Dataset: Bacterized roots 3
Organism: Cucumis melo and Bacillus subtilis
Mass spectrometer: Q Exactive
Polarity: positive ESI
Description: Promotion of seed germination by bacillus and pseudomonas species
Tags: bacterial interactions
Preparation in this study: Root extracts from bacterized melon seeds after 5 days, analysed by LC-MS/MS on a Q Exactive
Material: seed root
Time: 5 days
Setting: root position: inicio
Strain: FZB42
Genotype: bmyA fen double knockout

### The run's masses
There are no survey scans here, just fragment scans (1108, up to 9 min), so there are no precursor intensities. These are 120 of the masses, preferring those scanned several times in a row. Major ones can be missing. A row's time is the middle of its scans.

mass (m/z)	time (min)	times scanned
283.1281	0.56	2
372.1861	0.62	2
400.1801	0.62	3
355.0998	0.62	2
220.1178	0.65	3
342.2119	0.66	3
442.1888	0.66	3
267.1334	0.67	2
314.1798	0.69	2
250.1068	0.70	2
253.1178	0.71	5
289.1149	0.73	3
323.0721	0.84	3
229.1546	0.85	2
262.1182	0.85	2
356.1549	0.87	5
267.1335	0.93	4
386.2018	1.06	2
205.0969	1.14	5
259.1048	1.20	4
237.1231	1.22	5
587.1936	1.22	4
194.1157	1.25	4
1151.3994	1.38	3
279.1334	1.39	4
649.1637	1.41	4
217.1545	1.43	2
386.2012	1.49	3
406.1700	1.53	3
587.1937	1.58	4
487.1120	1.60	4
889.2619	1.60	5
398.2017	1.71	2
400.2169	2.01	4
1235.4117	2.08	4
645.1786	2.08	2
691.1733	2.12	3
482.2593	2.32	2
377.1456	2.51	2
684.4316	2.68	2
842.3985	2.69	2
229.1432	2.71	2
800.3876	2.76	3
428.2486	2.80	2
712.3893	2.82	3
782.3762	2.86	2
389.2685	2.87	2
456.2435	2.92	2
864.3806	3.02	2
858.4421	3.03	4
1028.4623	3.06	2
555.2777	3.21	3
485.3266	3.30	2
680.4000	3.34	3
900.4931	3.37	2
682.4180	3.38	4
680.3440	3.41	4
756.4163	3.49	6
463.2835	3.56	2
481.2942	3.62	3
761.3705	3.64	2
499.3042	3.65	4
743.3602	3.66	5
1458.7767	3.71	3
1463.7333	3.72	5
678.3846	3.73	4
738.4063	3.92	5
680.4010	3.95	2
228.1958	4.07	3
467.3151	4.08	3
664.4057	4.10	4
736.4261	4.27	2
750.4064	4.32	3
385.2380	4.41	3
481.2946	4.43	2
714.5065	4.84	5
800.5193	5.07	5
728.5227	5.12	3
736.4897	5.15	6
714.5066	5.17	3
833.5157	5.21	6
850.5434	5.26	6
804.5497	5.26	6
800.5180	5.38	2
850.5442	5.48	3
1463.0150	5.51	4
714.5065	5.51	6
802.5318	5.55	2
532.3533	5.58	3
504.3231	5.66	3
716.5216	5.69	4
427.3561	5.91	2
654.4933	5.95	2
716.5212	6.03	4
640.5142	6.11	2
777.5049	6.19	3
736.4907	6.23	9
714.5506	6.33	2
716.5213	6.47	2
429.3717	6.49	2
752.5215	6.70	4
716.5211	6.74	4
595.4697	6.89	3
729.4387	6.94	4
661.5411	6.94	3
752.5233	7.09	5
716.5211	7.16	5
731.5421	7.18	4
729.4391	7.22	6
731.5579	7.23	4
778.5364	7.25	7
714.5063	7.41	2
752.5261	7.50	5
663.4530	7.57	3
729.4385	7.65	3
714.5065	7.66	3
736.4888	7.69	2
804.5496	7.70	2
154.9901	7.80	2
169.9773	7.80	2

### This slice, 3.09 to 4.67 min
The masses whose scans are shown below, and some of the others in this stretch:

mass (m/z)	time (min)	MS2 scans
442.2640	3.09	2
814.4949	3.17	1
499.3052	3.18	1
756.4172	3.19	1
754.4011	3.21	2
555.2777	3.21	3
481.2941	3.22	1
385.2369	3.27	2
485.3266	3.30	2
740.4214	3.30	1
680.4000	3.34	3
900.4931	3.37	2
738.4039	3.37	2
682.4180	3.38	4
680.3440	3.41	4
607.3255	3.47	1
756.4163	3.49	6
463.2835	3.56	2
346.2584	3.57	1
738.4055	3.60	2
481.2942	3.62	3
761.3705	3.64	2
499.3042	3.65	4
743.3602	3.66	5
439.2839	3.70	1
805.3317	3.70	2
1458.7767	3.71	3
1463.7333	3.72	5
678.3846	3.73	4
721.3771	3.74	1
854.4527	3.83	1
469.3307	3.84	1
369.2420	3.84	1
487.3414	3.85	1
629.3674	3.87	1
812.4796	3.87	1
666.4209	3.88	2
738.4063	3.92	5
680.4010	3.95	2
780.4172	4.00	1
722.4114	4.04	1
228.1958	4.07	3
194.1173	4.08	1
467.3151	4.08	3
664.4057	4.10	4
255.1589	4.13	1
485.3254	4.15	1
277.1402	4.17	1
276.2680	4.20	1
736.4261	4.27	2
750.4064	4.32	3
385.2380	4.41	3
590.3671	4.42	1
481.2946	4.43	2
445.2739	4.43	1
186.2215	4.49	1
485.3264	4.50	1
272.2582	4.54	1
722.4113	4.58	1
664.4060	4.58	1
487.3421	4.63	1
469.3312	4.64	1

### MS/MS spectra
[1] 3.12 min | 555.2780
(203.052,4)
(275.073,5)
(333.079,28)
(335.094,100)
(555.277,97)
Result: C26H44NaO11+; most likely C26H44O11 as [M+Na]+. No structure assigned. (p = 0.87).
Annotated peaks:
  m/z 275.073 C9H16NaO8+
  m/z 333.079 C11H18NaO10+
  m/z 335.094 C11H20NaO10+
  m/z 555.277 C26H44NaO11+ precursor

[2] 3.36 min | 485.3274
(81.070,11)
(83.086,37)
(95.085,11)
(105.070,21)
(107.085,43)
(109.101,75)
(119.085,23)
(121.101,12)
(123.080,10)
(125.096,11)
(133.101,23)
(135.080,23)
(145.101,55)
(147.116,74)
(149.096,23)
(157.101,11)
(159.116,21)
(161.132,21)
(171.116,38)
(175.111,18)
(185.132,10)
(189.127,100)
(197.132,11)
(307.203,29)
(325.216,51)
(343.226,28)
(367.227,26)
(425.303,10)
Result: C30H45O5+; most likely C30H44O5 as [M+H]+. No structure assigned. (p = 0.74). Likely class: Steroids and steroid derivatives.
Annotated peaks:
  m/z 81.070 C6H9+
  m/z 83.086 C6H11+
  m/z 95.085 C7H11+
  m/z 105.070 C8H9+
  m/z 107.085 C8H11+
  m/z 109.101 C8H13+
  m/z 119.085 C9H11+
  m/z 121.101 C9H13+
  m/z 123.080 C8H11O+
  m/z 125.096 C8H13O+
  m/z 133.101 C10H13+
  m/z 135.080 C9H11O+
  m/z 145.101 C11H13+
  m/z 147.116 C11H15+
  m/z 149.096 C10H13O+
  m/z 157.101 C12H13+
  m/z 159.116 C12H15+
  m/z 161.132 C12H17+
  m/z 171.116 C13H15+
  m/z 175.111 C12H15O+
  m/z 185.132 C14H17+
  m/z 189.127 C13H17O+
  m/z 197.132 C15H17+
  m/z 325.216 C22H29O2+
  m/z 343.226 C22H31O3+
  m/z 367.227 C24H31O3+
  m/z 425.303 C28H41O3+ (loss of C2H4O2)
Possible structures for C30H44O5 [M+H]+ (probability):
  CC(C)=CC1CC(C)(O)C2C(CC3(C)C4CC=C5C(CC(O)C(=O)C5(C)C)C4(C)C(=O)CC23C)O1 0.16
  CC1C(=O)CC(C(C)(C)O)OC2CC3(C)C4CC=C5C(CC(=O)CC5(C)C)C4(C)C(=O)CC3(C)C21 0.10
  CC(C)=CC1COC2CC3(C)C4CC=C5C(CC(=O)C(O)C5(C)C)C4(C)C(=O)CC3(C)C2C1(C)O 0.07
  something else 0.67

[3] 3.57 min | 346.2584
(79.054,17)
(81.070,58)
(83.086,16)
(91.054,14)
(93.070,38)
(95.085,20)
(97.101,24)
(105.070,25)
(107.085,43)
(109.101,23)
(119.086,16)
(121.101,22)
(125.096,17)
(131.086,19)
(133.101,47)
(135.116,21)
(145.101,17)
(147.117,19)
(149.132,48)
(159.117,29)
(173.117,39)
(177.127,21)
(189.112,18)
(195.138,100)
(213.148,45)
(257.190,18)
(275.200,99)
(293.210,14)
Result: C18H36NO5+; most likely C18H32O5 as [M+NH4]+. No structure assigned. (p = 0.98). Likely class: Fatty Acyls.
Annotated peaks:
  m/z 79.054 C6H7+
  m/z 81.070 C6H9+
  m/z 83.086 C6H11+
  m/z 91.054 C7H7+
  m/z 93.070 C7H9+
  m/z 95.085 C7H11+
  m/z 97.101 C7H13+
  m/z 105.070 C8H9+
  m/z 107.085 C8H11+
  m/z 109.101 C8H13+
  m/z 119.086 C9H11+
  m/z 121.101 C9H13+
  m/z 125.096 C8H13O+
  m/z 131.086 C10H11+
  m/z 133.101 C10H13+
  m/z 135.116 C10H15+
  m/z 145.101 C11H13+
  m/z 147.117 C11H15+
  m/z 149.132 C11H17+
  m/z 159.117 C12H15+
  m/z 173.117 C9H17O3+
  m/z 177.127 C12H17O+
  m/z 189.112 C9H17O4+
  m/z 213.148 C12H21O3+
  m/z 257.190 C18H25O+
  m/z 275.200 C18H27O2+
  m/z 293.210 C18H29O3+ (loss of 2 H2O + NH3)

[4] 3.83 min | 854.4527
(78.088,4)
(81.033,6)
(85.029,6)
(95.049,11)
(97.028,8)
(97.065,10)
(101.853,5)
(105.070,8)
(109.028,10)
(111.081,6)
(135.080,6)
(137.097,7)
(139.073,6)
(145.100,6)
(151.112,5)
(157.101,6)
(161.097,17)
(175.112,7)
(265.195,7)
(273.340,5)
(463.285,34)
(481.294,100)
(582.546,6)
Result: C43H68NO16+; most likely C43H64O16 as [M+NH4]+. No structure assigned. (p = 0.93).
Annotated peaks:
  m/z 81.033 C5H5O+
  m/z 85.029 C4H5O2+
  m/z 95.049 C6H7O+
  m/z 97.028 C5H5O2+
  m/z 97.065 C6H9O+
  m/z 105.070 C8H9+
  m/z 109.028 C6H5O2+
  m/z 111.081 C7H11O+
  m/z 135.080 C9H11O+
  m/z 145.100 C11H13+
  m/z 151.112 C10H15O+
  m/z 157.101 C12H13+
  m/z 161.097 C11H13O+
  m/z 175.112 C12H15O+
  m/z 265.195 C20H25+
  m/z 463.285 C30H39O4+
  m/z 481.294 C30H41O5+

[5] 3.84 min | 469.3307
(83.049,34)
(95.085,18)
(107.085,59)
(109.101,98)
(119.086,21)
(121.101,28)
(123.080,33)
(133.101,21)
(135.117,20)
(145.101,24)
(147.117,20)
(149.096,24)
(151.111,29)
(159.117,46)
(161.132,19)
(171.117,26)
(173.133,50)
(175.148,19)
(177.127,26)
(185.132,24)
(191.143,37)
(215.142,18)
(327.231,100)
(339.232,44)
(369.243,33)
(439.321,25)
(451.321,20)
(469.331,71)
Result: Composition C30H45O4+; not identified further. (p = 1.00).
Annotated peaks:
  m/z 83.049 C5H7O+
  m/z 95.085 C7H11+
  m/z 107.085 C8H11+
  m/z 109.101 C8H13+
  m/z 119.086 C9H11+
  m/z 121.101 C9H13+
  m/z 123.080 C8H11O+
  m/z 133.101 C10H13+
  m/z 135.117 C10H15+
  m/z 145.101 C11H13+
  m/z 147.117 C11H15+
  m/z 149.096 C10H13O+
  m/z 151.111 C10H15O+
  m/z 159.117 C12H15+
  m/z 161.132 C12H17+
  m/z 171.117 C13H15+
  m/z 173.133 C13H17+
  m/z 175.148 C13H19+
  m/z 177.127 C12H17O+
  m/z 185.132 C14H17+
  m/z 191.143 C13H19O+
  m/z 215.142 C15H19O+
  m/z 327.231 C22H31O2+
  m/z 339.232 C23H31O2+
  m/z 369.243 C24H33O3+
  m/z 439.321 C29H43O3+ (loss of CH2O)
  m/z 451.321 C30H43O3+ (loss of H2O)
  m/z 469.331 C30H45O4+ precursor

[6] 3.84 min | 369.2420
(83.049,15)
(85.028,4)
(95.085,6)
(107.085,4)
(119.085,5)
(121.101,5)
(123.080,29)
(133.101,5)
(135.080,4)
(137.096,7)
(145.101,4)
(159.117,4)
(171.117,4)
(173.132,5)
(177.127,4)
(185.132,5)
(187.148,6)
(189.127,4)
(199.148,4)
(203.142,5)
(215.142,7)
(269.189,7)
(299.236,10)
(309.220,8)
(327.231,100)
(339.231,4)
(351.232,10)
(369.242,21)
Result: Composition C24H33O3+; not identified further. (p = 1.00). Likely class: Steroids and steroid derivatives.
Annotated peaks:
  m/z 83.049 C5H7O+
  m/z 85.028 C4H5O2+
  m/z 95.085 C7H11+
  m/z 107.085 C8H11+
  m/z 119.085 C9H11+
  m/z 121.101 C9H13+
  m/z 123.080 C8H11O+
  m/z 133.101 C10H13+
  m/z 137.096 C9H13O+
  m/z 159.117 C12H15+
  m/z 173.132 C13H17+
  m/z 177.127 C12H17O+
  m/z 185.132 C14H17+
  m/z 187.148 C14H19+
  m/z 189.127 C13H17O+
  m/z 203.142 C14H19O+
  m/z 215.142 C15H19O+
  m/z 269.189 C19H25O+
  m/z 299.236 C21H31O+ (loss of C3H2O2)
  m/z 309.220 C22H29O+ (loss of C2H4O2)
  m/z 327.231 C22H31O2+ (loss of C2H2O)
  m/z 339.231 C23H31O2+ (loss of CH2O)
  m/z 351.232 C24H31O2+ (loss of H2O)
  m/z 369.242 C24H33O3+ precursor

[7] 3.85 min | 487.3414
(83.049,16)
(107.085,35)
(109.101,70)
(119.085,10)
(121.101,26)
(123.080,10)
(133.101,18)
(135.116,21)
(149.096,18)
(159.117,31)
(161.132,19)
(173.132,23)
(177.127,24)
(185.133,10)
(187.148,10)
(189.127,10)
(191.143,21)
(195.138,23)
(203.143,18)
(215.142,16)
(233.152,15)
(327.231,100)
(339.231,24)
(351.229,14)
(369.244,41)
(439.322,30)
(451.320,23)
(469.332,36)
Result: Composition C30H47O5+; not identified further. (p = 1.00).
Annotated peaks:
  m/z 83.049 C5H7O+
  m/z 107.085 C8H11+
  m/z 109.101 C8H13+
  m/z 119.085 C9H11+
  m/z 121.101 C9H13+
  m/z 123.080 C8H11O+
  m/z 133.101 C10H13+
  m/z 135.116 C10H15+
  m/z 149.096 C10H13O+
  m/z 159.117 C12H15+
  m/z 161.132 C12H17+
  m/z 173.132 C13H17+
  m/z 177.127 C12H17O+
  m/z 185.133 C14H17+
  m/z 187.148 C14H19+
  m/z 189.127 C13H17O+
  m/z 191.143 C13H19O+
  m/z 195.138 C12H19O2+
  m/z 203.143 C14H19O+
  m/z 215.142 C15H19O+
  m/z 233.152 C15H21O2+
  m/z 327.231 C22H31O2+
  m/z 339.231 C23H31O2+
  m/z 369.244 C24H33O3+
  m/z 439.322 C29H43O3+ (loss of CH4O2)
  m/z 451.320 C30H43O3+ (loss of 2 H2O)
  m/z 469.332 C30H45O4+ (loss of H2O)

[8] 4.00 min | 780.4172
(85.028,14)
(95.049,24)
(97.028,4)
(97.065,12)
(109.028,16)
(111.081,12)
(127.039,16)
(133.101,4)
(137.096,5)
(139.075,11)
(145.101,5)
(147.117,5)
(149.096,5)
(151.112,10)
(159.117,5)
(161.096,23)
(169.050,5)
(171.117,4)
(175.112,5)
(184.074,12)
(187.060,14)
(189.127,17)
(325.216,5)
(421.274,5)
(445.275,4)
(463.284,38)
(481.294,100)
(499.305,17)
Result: C40H62NO14+; most likely C40H58O14 as [M+NH4]+. No structure assigned. (p = 0.94). Likely class: Steroids and steroid derivatives.
Annotated peaks:
  m/z 85.028 C4H5O2+
  m/z 95.049 C6H7O+
  m/z 97.028 C5H5O2+
  m/z 97.065 C6H9O+
  m/z 109.028 C6H5O2+
  m/z 111.081 C7H11O+
  m/z 127.039 C6H7O3+
  m/z 133.101 C10H13+
  m/z 137.096 C9H13O+
  m/z 139.075 C8H11O2+
  m/z 145.101 C11H13+
  m/z 147.117 C11H15+
  m/z 149.096 C10H13O+
  m/z 151.112 C10H15O+
  m/z 159.117 C12H15+
  m/z 161.096 C11H13O+
  m/z 169.050 C8H9O4+
  m/z 171.117 C13H15+
  m/z 175.112 C12H15O+
  m/z 187.060 C8H11O5+
  m/z 189.127 C13H17O+
  m/z 325.216 C22H29O2+
  m/z 421.274 C28H37O3+
  m/z 463.284 C30H39O4+
  m/z 481.294 C30H41O5+
  m/z 499.305 C30H43O6+
Possible structures for C40H58O14 [M+NH4]+ (probability):
  CC(=O)OCC1OC(OC2CC3C(=CCC4C3(C)C(=O)CC3(C)C(C(C)(O)C(=O)C=CC(C)(C)OC(C)=O)C(O)CC43C)C(C)(C)C2=O)C(O)C(O)C1O (in silico) 0.19
  something else 0.81

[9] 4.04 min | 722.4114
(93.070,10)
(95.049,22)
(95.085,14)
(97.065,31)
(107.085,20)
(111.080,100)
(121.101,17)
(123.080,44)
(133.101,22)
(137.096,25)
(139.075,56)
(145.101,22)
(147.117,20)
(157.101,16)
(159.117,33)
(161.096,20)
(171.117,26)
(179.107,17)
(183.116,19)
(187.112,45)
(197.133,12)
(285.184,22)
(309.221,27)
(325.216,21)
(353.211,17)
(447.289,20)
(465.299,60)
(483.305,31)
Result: Composition C38H60NO12+; not identified further. (p = 0.98). Likely class: Steroids and steroid derivatives.
Annotated peaks:
  m/z 93.070 C7H9+
  m/z 95.049 C6H7O+
  m/z 95.085 C7H11+
  m/z 97.065 C6H9O+
  m/z 107.085 C8H11+
  m/z 111.080 C7H11O+
  m/z 121.101 C9H13+
  m/z 123.080 C8H11O+
  m/z 133.101 C10H13+
  m/z 137.096 C9H13O+
  m/z 139.075 C8H11O2+
  m/z 145.101 C11H13+
  m/z 147.117 C11H15+
  m/z 157.101 C12H13+
  m/z 159.117 C12H15+
  m/z 161.096 C11H13O+
  m/z 171.117 C13H15+
  m/z 179.107 C11H15O2+
  m/z 183.116 C14H15+
  m/z 187.112 C13H15O+
  m/z 285.184 C19H25O2+
  m/z 309.221 C22H29O+
  m/z 325.216 C22H29O2+
  m/z 353.211 C23H29O3+
  m/z 465.299 C30H41O4+

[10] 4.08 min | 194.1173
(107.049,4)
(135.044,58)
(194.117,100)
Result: Composition C11H16NO2+; not identified further. (p = 0.99).
Annotated peaks:
  m/z 107.049 C7H7O+ (loss of C4H9NO)
  m/z 135.044 C8H7O2+ (loss of C3H9N)
  m/z 194.117 C11H16NO2+ precursor

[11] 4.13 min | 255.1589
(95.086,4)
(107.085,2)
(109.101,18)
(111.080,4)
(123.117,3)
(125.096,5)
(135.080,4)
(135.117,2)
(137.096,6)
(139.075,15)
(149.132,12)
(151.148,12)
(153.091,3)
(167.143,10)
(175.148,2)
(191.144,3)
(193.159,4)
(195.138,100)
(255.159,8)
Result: Composition C14H23O4+; not identified further. (p = 0.99).
Annotated peaks:
  m/z 95.086 C7H11+
  m/z 109.101 C8H13+
  m/z 125.096 C8H13O+
  m/z 135.080 C9H11O+
  m/z 137.096 C9H13O+
  m/z 139.075 C8H11O2+
  m/z 149.132 C11H17+
  m/z 151.148 C11H19+
  m/z 167.143 C11H19O+ (loss of C3H4O3)
  m/z 195.138 C12H19O2+ (loss of C2H4O2)
  m/z 255.159 C14H23O4+ precursor

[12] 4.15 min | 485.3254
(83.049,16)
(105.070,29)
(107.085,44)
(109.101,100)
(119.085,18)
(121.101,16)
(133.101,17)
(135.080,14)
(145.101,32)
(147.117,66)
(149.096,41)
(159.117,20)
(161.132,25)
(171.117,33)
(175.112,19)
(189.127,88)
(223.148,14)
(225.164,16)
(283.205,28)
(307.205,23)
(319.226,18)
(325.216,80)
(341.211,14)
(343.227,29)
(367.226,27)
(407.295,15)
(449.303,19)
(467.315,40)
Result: Composition C30H45O5+; not identified further. (p = 1.00).
Annotated peaks:
  m/z 83.049 C5H7O+
  m/z 105.070 C8H9+
  m/z 107.085 C8H11+
  m/z 109.101 C8H13+
  m/z 119.085 C9H11+
  m/z 121.101 C9H13+
  m/z 133.101 C10H13+
  m/z 135.080 C9H11O+
  m/z 145.101 C11H13+
  m/z 147.117 C11H15+
  m/z 149.096 C10H13O+
  m/z 159.117 C12H15+
  m/z 161.132 C12H17+
  m/z 171.117 C13H15+
  m/z 175.112 C12H15O+
  m/z 189.127 C13H17O+
  m/z 223.148 C17H19+
  m/z 225.164 C17H21+
  m/z 283.205 C20H27O+
  m/z 307.205 C22H27O+
  m/z 319.226 C20H31O3+
  m/z 325.216 C22H29O2+
  m/z 341.211 C22H29O3+
  m/z 343.227 C22H31O3+
  m/z 367.226 C24H31O3+
  m/z 407.295 C28H39O2+ (loss of C2H6O3)
  m/z 449.303 C30H41O3+ (loss of 2 H2O)
  m/z 467.315 C30H43O4+ (loss of H2O)

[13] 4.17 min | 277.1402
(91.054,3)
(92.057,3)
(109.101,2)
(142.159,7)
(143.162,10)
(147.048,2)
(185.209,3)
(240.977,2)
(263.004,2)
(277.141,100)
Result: Composition C14H22NaO4+; not identified further. This ion alone may not settle the call.

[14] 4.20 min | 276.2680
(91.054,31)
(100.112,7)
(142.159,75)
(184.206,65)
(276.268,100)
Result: Composition C19H34N+; not identified further. (p = 1.00).
Annotated peaks:
  m/z 91.054 C7H7+
  m/z 100.112 C6H14N+
  m/z 142.159 C9H20N+
  m/z 184.206 C12H26N+ (loss of C7H8)
  m/z 276.268 C19H34N+ precursor

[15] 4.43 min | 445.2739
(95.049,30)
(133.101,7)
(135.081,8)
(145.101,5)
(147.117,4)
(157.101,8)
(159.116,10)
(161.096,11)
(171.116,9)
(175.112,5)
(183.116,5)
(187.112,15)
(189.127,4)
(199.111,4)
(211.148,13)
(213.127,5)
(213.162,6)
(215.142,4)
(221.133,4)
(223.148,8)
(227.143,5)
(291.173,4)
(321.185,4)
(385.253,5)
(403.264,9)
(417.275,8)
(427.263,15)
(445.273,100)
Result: Ion formula probably C30H37O3+. This ion alone may not settle the call. (p = 0.84).
Annotated peaks:
  m/z 95.049 C6H7O+
  m/z 133.101 C10H13+
  m/z 135.081 C9H11O+
  m/z 145.101 C11H13+
  m/z 147.117 C11H15+
  m/z 157.101 C12H13+
  m/z 159.116 C12H15+
  m/z 161.096 C11H13O+
  m/z 171.116 C13H15+
  m/z 175.112 C12H15O+
  m/z 183.116 C14H15+
  m/z 187.112 C13H15O+
  m/z 189.127 C13H17O+
  m/z 199.111 C14H15O+
  m/z 211.148 C16H19+
  m/z 213.127 C15H17O+
  m/z 215.142 C15H19O+
  m/z 221.133 C17H17+
  m/z 223.148 C17H19+
  m/z 227.143 C16H19O+
  m/z 291.173 C21H23O+
  m/z 321.185 C22H25O2+
  m/z 385.253 C28H33O+ (loss of C2H4O2)
  m/z 403.264 C28H35O2+ (loss of C2H2O)
  m/z 427.263 C30H35O2+ (loss of H2O)
  m/z 445.273 C30H37O3+ precursor

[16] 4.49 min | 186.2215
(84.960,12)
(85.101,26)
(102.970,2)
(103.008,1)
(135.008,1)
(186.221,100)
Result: Composition C12H28N+; not identified further. (p = 0.99).
Annotated peaks:
  m/z 85.101 C6H13+
  m/z 186.221 C12H28N+ precursor

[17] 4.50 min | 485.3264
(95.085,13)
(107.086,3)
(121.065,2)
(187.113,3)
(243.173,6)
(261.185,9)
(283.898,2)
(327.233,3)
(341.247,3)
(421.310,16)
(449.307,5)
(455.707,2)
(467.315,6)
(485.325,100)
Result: Composition C30H45O5+; not identified further. (p = 1.00).
Annotated peaks:
  m/z 95.085 C7H11+
  m/z 107.086 C8H11+
  m/z 121.065 C8H9O+
  m/z 243.173 C17H23O+
  m/z 261.185 C17H25O2+
  m/z 327.233 C22H31O2+
  m/z 341.247 C23H33O2+
  m/z 421.310 C29H41O2+ (loss of CH2O2 + H2O)
  m/z 467.315 C30H43O4+ (loss of H2O)
  m/z 485.325 C30H45O5+ precursor

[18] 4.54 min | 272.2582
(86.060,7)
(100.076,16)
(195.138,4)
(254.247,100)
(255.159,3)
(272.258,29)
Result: C16H34NO2+; most likely C16H33NO2 as [M+H]+. No structure assigned. (p = 0.80).
Annotated peaks:
  m/z 86.060 C4H8NO+
  m/z 100.076 C5H10NO+
  m/z 254.247 C16H32NO+ (loss of H2O)
  m/z 272.258 C16H34NO2+ precursor
Possible structures for C16H33NO2 [M+H]+ (probability):
  CCCCCCCCCCCCN1CCOC(O)C1 (in silico) 0.11
  something else 0.89

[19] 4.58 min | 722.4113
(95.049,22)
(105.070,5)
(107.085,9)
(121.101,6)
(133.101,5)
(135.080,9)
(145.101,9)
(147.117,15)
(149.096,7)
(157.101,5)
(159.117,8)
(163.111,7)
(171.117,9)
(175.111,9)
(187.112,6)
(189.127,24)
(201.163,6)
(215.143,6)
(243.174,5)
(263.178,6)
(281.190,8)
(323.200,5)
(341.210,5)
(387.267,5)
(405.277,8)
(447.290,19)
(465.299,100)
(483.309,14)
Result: C38H60NO12+; most likely C38H56O12 as [M+NH4]+. No structure assigned. (p = 0.99).
Annotated peaks:
  m/z 95.049 C6H7O+
  m/z 105.070 C8H9+
  m/z 107.085 C8H11+
  m/z 121.101 C9H13+
  m/z 133.101 C10H13+
  m/z 135.080 C9H11O+
  m/z 145.101 C11H13+
  m/z 147.117 C11H15+
  m/z 149.096 C10H13O+
  m/z 157.101 C12H13+
  m/z 159.117 C12H15+
  m/z 163.111 C11H15O+
  m/z 171.117 C13H15+
  m/z 175.111 C12H15O+
  m/z 187.112 C13H15O+
  m/z 189.127 C13H17O+
  m/z 201.163 C15H21+
  m/z 215.143 C15H19O+
  m/z 243.174 C17H23O+
  m/z 263.178 C20H23+
  m/z 281.190 C20H25O+
  m/z 323.200 C22H27O2+
  m/z 341.210 C22H29O3+
  m/z 387.267 C28H35O+
  m/z 405.277 C28H37O2+
  m/z 465.299 C30H41O4+
  m/z 483.309 C30H43O5+
Possible structures for C38H56O12 [M+NH4]+ (probability):
  CC(=O)OC(C)(C)C=CC(=O)C(C)C1C(O)CC2(C)C3CC=C4C(CC(OC5OC(CO)C(O)C(O)C5O)C(=O)C4(C)C)C3(C)C(=O)CC12C (in silico) 0.14
  CC(=O)OC(C)(C)C=CC(=O)C(C)(O)C1C(O)CC2(C)C3CC=C4C(C=C(OC5OC(CO)C(O)C(O)C5O)C(=O)C4(C)C)C3(C)CCC12C 0.04
  something else 0.82

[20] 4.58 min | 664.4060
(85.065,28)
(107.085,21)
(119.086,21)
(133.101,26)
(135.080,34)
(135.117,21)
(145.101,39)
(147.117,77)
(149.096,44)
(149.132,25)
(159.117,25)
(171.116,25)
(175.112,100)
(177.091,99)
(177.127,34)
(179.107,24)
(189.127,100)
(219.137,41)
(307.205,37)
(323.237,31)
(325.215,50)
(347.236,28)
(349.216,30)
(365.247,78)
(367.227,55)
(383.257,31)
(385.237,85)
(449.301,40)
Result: C36H58NO10+; most likely C36H54O10 as [M+NH4]+. No structure assigned. (p = 0.92). Likely class: Steroids and steroid derivatives.
Annotated peaks:
  m/z 85.065 C5H9O+
  m/z 107.085 C8H11+
  m/z 119.086 C9H11+
  m/z 133.101 C10H13+
  m/z 135.080 C9H11O+
  m/z 135.117 C10H15+
  m/z 145.101 C11H13+
  m/z 147.117 C11H15+
  m/z 149.096 C10H13O+
  m/z 149.132 C11H17+
  m/z 159.117 C12H15+
  m/z 171.116 C13H15+
  m/z 175.112 C12H15O+
  m/z 177.091 C11H13O2+
  m/z 177.127 C12H17O+
  m/z 179.107 C11H15O2+
  m/z 189.127 C13H17O+
  m/z 219.137 C14H19O2+
  m/z 307.205 C22H27O+
  m/z 323.237 C23H31O+
  m/z 325.215 C22H29O2+
  m/z 347.236 C25H31O+
  m/z 349.216 C24H29O2+
  m/z 365.247 C25H33O2+
  m/z 367.227 C24H31O3+
  m/z 383.257 C25H35O3+
  m/z 385.237 C24H33O4+

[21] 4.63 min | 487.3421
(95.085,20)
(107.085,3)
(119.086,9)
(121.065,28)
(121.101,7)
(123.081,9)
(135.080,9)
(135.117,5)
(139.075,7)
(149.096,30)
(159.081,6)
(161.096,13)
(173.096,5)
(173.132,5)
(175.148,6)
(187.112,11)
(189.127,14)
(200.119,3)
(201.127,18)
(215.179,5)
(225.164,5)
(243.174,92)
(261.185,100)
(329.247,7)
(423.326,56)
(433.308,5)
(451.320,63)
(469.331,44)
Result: Composition C30H47O5+; not identified further. (p = 1.00).
Annotated peaks:
  m/z 95.085 C7H11+
  m/z 119.086 C9H11+
  m/z 121.065 C8H9O+
  m/z 121.101 C9H13+
  m/z 123.081 C8H11O+
  m/z 135.080 C9H11O+
  m/z 135.117 C10H15+
  m/z 139.075 C8H11O2+
  m/z 149.096 C10H13O+
  m/z 159.081 C11H11O+
  m/z 161.096 C11H13O+
  m/z 173.096 C12H13O+
  m/z 173.132 C13H17+
  m/z 175.148 C13H19+
  m/z 187.112 C13H15O+
  m/z 189.127 C13H17O+
  m/z 201.127 C14H17O+
  m/z 215.179 C16H23+
  m/z 225.164 C17H21+
  m/z 243.174 C17H23O+
  m/z 261.185 C17H25O2+
  m/z 329.247 C22H33O2+
  m/z 423.326 C29H43O2+ (loss of CH2O2 + H2O)
  m/z 433.308 C30H41O2+ (loss of 3 H2O)
  m/z 451.320 C30H43O3+ (loss of 2 H2O)
  m/z 469.331 C30H45O4+ (loss of H2O)

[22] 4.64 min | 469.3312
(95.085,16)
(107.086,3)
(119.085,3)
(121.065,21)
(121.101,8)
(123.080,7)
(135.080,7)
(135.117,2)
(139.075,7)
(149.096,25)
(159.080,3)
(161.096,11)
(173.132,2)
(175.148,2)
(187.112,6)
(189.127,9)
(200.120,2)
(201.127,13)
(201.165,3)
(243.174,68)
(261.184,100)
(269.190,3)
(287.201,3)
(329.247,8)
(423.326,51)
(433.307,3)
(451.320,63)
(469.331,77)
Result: Composition C30H45O4+; not identified further. (p = 1.00).
Annotated peaks:
  m/z 95.085 C7H11+
  m/z 121.065 C8H9O+
  m/z 121.101 C9H13+
  m/z 123.080 C8H11O+
  m/z 135.080 C9H11O+
  m/z 139.075 C8H11O2+
  m/z 149.096 C10H13O+
  m/z 161.096 C11H13O+
  m/z 187.112 C13H15O+
  m/z 189.127 C13H17O+
  m/z 201.127 C14H17O+
  m/z 243.174 C17H23O+
  m/z 261.184 C17H25O2+
  m/z 329.247 C22H33O2+
  m/z 423.326 C29H43O2+ (loss of CH2O2)
  m/z 451.320 C30H43O3+ (loss of H2O)
  m/z 469.331 C30H45O4+ precursor

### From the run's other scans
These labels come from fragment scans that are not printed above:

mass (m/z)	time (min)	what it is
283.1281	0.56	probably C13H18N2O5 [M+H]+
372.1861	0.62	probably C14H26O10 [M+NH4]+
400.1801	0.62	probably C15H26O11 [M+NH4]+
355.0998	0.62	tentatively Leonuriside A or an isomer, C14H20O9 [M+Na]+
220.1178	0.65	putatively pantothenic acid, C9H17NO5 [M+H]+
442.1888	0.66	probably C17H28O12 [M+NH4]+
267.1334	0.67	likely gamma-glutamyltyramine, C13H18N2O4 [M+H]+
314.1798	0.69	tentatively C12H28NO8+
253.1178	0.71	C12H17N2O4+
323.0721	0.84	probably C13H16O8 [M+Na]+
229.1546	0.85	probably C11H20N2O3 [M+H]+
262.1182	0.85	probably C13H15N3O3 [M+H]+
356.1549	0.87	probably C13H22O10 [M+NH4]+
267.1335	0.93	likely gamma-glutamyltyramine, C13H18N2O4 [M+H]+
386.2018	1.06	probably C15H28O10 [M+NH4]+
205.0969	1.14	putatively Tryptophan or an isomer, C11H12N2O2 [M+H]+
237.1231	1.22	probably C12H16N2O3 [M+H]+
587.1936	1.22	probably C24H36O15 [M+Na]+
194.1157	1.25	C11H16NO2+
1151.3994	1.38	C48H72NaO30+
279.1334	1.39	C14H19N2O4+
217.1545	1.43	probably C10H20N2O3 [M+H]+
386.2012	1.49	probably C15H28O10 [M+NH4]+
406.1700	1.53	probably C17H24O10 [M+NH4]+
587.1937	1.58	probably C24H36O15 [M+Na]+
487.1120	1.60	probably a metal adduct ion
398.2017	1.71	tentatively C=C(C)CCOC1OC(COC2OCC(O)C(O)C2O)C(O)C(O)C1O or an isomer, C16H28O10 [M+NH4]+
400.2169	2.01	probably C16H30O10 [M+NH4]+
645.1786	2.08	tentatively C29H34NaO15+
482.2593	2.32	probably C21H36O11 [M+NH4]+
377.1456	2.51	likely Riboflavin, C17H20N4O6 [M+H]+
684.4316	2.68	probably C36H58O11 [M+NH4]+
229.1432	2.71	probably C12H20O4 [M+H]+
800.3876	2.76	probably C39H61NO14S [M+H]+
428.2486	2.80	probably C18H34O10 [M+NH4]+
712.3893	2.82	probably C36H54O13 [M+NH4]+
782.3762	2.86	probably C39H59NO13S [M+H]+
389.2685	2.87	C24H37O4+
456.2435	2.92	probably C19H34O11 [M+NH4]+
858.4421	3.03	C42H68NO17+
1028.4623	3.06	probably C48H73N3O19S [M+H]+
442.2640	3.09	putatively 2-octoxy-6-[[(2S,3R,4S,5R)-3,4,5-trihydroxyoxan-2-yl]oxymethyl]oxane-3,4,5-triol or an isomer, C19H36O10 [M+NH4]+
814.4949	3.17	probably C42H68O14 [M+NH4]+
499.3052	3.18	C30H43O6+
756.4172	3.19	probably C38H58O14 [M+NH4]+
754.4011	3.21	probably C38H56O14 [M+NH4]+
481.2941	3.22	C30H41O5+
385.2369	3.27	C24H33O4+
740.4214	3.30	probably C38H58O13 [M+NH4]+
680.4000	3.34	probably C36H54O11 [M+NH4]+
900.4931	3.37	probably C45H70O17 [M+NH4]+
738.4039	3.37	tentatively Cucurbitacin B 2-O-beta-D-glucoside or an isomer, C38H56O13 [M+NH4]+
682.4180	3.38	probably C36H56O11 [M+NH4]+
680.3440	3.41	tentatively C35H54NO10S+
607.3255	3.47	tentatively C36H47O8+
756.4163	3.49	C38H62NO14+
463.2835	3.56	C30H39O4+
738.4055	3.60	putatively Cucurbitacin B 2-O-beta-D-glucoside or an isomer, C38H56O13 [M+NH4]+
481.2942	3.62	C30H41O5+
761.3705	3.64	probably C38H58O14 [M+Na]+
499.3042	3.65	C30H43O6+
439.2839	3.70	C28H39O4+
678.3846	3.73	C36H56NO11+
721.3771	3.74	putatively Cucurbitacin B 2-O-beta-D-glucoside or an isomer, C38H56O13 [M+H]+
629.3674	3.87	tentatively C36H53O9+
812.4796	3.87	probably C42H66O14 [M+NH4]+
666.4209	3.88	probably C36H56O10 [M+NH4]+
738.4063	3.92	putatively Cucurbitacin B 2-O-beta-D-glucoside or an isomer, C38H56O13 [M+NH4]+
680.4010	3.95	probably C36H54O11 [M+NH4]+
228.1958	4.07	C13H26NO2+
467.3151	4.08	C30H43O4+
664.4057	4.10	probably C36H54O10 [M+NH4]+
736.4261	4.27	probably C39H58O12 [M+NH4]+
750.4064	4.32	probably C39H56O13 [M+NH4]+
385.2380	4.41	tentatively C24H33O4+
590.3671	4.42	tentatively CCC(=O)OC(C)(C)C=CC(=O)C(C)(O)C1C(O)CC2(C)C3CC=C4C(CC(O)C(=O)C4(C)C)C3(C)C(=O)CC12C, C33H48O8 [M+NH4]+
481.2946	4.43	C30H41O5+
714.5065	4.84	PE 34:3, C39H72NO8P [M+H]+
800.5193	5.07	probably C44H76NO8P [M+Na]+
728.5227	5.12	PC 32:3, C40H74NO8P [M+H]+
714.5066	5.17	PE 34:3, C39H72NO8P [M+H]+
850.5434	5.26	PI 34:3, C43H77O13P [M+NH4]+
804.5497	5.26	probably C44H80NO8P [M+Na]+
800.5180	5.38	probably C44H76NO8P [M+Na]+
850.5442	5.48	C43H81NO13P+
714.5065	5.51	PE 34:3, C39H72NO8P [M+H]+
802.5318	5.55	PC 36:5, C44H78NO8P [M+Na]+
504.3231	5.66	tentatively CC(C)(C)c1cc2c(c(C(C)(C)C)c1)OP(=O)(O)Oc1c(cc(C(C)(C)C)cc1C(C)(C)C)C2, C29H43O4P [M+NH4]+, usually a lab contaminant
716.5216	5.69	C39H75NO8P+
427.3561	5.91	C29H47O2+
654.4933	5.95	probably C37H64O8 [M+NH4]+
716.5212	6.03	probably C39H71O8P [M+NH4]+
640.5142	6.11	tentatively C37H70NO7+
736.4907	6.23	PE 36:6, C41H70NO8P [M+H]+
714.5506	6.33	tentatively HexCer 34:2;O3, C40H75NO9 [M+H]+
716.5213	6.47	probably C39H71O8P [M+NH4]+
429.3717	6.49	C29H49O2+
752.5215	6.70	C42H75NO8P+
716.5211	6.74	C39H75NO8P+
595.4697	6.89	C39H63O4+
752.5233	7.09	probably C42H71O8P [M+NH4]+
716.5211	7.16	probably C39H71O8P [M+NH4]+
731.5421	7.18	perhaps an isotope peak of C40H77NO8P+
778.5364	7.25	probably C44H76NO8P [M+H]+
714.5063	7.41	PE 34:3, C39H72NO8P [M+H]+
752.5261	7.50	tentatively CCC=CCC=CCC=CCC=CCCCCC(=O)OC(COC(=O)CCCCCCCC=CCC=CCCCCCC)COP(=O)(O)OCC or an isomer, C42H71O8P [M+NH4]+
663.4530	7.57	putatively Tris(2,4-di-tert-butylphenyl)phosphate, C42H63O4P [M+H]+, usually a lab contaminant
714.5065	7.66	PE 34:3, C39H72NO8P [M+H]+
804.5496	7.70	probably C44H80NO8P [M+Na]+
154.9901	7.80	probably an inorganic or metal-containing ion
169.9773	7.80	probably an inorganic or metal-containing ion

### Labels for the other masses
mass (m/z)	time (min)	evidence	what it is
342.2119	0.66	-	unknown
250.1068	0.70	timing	probably [M+H-NH3]+ of the molecule that gives 267.1334 (likely gamma-glutamyltyramine)
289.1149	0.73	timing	probably [M+Na]+ of the molecule that gives 267.1334 (likely gamma-glutamyltyramine)
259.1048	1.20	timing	probably [M+Na]+ of the molecule that gives 237.1231 (C12H16N2O3)
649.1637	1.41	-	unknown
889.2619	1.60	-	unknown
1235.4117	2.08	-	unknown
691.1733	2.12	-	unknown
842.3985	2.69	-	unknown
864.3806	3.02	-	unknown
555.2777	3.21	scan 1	probably C26H44O11 [M+Na]+
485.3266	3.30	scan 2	probably C30H44O5 [M+H]+
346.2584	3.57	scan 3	probably C18H32O5 [M+NH4]+
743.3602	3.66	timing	probably [M+Na]+ of the molecule that gives 721.3771 (putatively Cucurbitacin B 2-O-beta-D-glucoside or an isomer)
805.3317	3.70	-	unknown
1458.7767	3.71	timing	probably [2M+NH4]+ of the molecule that gives 721.3771 (putatively Cucurbitacin B 2-O-beta-D-glucoside or an isomer)
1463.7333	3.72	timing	probably [2M+Na]+ of the molecule that gives 721.3771 (putatively Cucurbitacin B 2-O-beta-D-glucoside or an isomer)
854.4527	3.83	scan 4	probably C43H64O16 [M+NH4]+
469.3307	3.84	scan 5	C30H45O4+
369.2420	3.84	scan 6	C24H33O3+
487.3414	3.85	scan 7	C30H47O5+
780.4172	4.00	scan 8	probably C40H58O14 [M+NH4]+
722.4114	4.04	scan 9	C38H60NO12+
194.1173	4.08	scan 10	C11H16NO2+
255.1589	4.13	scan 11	C14H23O4+
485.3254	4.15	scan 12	C30H45O5+
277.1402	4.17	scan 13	probably C14H22NaO4+
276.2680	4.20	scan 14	C19H34N+
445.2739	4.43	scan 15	tentatively C30H37O3+
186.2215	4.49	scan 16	C12H28N+
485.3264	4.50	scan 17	C30H45O5+
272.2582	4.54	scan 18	probably C16H33NO2 [M+H]+
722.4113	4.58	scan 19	probably C38H56O12 [M+NH4]+
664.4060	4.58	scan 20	probably C36H54O10 [M+NH4]+
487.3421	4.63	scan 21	C30H47O5+
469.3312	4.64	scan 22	C30H45O4+
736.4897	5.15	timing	probably [M+Na]+ of the molecule that gives 714.5066 (PE 34:3)
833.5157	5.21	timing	probably [M+H]+ of the molecule that gives 850.5434 (PI 34:3)
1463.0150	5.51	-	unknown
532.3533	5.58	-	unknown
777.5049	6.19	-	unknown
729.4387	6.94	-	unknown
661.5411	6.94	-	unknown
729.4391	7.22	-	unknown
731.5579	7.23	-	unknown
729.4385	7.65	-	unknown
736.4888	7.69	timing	probably [M+Na]+ of the molecule that gives 714.5065 (PE 34:3)

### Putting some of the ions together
- At 0.67 min, 3 masses probably come from one molecule, likely gamma-glutamyltyramine (C13H18N2O4): 267.1334 [M+H]+, 289.1149 [M+Na]+ and 250.1068 [M+H-NH3]+.
- At 1.22 min, 2 masses probably come from one molecule, C12H16N2O3: 237.1231 [M+H]+ and 259.1048 [M+Na]+.
- At 3.74 min, 4 masses probably come from one molecule, putatively Cucurbitacin B 2-O-beta-D-glucoside or an isomer (C38H56O13): 721.3771 [M+H]+, 743.3602 [M+Na]+, 1463.7333 [2M+Na]+ and 1458.7767 [2M+NH4]+.
- At 5.17 min, 2 masses probably come from one molecule, PE 34:3 (C39H72NO8P): 714.5066 [M+H]+ and 736.4897 [M+Na]+.
- At 5.26 min, 2 masses probably come from one molecule, PI 34:3 (C43H77O13P): 850.5434 [M+NH4]+ and 833.5157 [M+H]+.
- At 7.66 min, 2 masses probably come from one molecule, PE 34:3 (C39H72NO8P): 714.5065 [M+H]+ and 736.4888 [M+Na]+.